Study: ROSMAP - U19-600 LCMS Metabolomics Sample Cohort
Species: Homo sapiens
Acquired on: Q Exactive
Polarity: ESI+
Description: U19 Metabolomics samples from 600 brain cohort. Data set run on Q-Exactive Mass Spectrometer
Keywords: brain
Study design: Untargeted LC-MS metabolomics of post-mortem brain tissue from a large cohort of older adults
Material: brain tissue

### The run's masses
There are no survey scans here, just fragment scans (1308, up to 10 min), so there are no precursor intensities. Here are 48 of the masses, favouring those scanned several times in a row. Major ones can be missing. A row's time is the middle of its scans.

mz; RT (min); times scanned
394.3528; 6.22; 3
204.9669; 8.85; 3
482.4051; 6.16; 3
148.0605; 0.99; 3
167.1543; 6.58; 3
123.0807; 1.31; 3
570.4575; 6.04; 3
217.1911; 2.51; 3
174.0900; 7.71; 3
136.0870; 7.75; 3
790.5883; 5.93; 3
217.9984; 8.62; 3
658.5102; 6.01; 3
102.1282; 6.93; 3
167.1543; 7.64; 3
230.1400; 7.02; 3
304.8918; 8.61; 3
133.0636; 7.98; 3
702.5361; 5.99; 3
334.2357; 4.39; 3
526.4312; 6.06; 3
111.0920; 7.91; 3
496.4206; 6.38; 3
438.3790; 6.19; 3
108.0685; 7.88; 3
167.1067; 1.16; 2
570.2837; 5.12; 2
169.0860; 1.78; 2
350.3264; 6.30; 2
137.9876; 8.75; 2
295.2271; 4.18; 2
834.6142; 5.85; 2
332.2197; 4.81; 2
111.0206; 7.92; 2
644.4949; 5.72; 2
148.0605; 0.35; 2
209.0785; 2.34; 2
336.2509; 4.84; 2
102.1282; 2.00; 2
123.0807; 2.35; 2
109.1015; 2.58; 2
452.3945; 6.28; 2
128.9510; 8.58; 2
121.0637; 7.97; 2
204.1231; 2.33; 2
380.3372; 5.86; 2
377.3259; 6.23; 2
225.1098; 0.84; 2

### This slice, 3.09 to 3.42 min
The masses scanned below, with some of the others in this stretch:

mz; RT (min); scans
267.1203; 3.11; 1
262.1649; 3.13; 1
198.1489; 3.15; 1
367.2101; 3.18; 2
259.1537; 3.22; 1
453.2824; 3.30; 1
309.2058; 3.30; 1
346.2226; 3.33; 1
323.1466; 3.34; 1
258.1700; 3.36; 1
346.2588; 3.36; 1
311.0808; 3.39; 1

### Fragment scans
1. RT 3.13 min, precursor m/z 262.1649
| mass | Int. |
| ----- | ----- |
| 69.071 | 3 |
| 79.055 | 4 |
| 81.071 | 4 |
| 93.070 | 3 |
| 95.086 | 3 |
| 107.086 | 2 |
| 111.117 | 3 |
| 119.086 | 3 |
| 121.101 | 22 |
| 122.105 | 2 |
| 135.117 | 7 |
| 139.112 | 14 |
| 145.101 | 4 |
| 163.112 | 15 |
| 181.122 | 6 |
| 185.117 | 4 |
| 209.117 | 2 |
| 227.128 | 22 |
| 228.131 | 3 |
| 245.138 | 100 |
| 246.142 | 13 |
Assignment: C12H24NO5+; most likely C12H20O5 as [M+NH4]+. No structure assigned.
Peak assignments:
  m/z 245.138 C12H21O5+ loss of NH3
  m/z 227.128 C12H19O4+ loss of H2O + NH3
  m/z 181.122 C11H17O2+
  m/z 163.112 C11H15O+
  m/z 139.112 C9H15O+
  m/z 135.117 C10H15+
  m/z 121.101 C9H13+

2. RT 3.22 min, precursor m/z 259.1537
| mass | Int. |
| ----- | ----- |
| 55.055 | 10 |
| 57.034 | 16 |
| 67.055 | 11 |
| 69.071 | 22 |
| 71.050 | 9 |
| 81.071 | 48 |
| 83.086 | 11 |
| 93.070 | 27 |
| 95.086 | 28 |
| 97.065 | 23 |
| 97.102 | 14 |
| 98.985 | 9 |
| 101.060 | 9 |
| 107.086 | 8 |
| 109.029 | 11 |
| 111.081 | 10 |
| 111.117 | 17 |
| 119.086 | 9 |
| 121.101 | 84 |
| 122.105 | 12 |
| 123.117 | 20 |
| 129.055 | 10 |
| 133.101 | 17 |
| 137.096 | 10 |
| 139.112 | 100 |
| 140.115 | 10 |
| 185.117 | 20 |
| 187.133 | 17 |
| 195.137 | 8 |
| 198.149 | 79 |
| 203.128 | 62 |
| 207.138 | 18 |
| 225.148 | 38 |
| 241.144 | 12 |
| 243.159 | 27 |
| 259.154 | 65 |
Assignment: Composition C13H23O5+; not identified further.
Peak assignments:
  m/z 259.154 C13H23O5+ precursor
  m/z 241.144 C13H21O4+ loss of H2O
  m/z 203.128 C10H19O4+ loss of C3H4O
  m/z 187.133 C10H19O3+ loss of C3H4O2
  m/z 185.117 C10H17O3+ loss of C3H6O2
  m/z 139.112 C9H15O+
  m/z 137.096 C9H13O+
  m/z 133.101 C10H13+
  m/z 129.055 C6H9O3+
  m/z 123.117 C9H15+
  m/z 121.101 C9H13+
  m/z 119.086 C9H11+
  m/z 111.117 C8H15+
  m/z 111.081 C7H11O+
  m/z 109.029 C6H5O2+
  m/z 107.086 C8H11+
  m/z 101.060 C5H9O2+
  m/z 97.102 C7H13+
  m/z 97.065 C6H9O+
  m/z 95.086 C7H11+
  m/z 93.070 C7H9+
  m/z 83.086 C6H11+
  m/z 81.071 C6H9+
  m/z 71.050 C4H7O+
  m/z 69.071 C5H9+
  m/z 67.055 C5H7+
  m/z 57.034 C3H5O+
  m/z 55.055 C4H7+

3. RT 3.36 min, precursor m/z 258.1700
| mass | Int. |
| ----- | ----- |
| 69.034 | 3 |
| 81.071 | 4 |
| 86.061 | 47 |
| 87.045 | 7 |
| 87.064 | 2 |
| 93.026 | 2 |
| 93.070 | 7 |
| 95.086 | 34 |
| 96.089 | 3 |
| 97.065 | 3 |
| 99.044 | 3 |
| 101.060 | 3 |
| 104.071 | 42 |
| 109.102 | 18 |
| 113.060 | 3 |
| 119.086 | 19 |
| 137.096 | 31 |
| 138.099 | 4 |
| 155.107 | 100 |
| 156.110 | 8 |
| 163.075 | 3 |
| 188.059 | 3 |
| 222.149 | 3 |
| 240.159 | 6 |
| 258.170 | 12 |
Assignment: C13H24NO4+; most likely C13H23NO4 as [M+H]+. No structure assigned.
Peak assignments:
  m/z 258.170 C13H24NO4+ precursor
  m/z 240.159 C13H22NO3+ loss of H2O
  m/z 155.107 C9H15O2+
  m/z 137.096 C9H13O+
  m/z 119.086 C9H11+
  m/z 109.102 C8H13+
  m/z 104.071 C4H10NO2+
  m/z 95.086 C7H11+
  m/z 93.070 C7H9+
  m/z 87.045 C4H7O2+
  m/z 86.061 C4H8NO+

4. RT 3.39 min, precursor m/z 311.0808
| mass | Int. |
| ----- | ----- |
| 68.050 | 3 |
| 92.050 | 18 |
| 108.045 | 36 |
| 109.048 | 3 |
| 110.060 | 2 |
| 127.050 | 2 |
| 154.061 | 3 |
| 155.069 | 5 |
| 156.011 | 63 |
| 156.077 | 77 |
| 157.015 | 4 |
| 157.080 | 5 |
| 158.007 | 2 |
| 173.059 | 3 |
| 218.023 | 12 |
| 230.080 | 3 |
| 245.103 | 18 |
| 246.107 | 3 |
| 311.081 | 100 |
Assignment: Sulfadimethoxine, C12H14N4O4S, [M+H]+, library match (level 2). SMILES Nc1ccc(S(=O)(=O)Nc2cc(OC)nc(OC)n2)cc1 Alternative with the same formula: Sulfadoxine (COc1ncnc(NS(=O)(=O)c2ccc(N)cc2)c1OC). Compound class: Benzenoids / Benzene and substituted derivatives.
Peak assignments:
  m/z 311.081 C12H15N4O4S+ precursor
  m/z 245.103 C12H13N4O2+ loss of H2O2S
  m/z 218.023 C6H8N3O4S+ loss of C6H7N
  m/z 156.077 C6H10N3O2+
  m/z 156.011 C6H6NO2S+
  m/z 154.061 C6H8N3O2+
  m/z 127.050 C5H7N2O2+
  m/z 110.060 C6H8NO+
  m/z 108.045 C6H6NO+
  m/z 92.050 C6H6N+

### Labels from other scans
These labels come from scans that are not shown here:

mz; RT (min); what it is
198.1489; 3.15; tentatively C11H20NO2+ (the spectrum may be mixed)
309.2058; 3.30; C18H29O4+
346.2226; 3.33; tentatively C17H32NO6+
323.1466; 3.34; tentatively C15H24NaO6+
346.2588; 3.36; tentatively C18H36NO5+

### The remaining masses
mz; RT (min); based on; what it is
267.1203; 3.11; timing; probably [M+Na]+ of the molecule that gives 262.1649 (C12H20O5)
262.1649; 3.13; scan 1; probably C12H20O5 [M+NH4]+
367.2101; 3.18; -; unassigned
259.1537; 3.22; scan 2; C13H23O5+
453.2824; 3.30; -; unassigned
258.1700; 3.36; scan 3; probably C13H23NO4 [M+H]+
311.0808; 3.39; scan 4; putatively Sulfadimethoxine or an isomer, C12H14N4O4S [M+H]+, often an added standard

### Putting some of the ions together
- At 3.13 min, 2 masses probably come from one molecule, C12H20O5: 262.1649 [M+NH4]+ and 267.1203 [M+Na]+.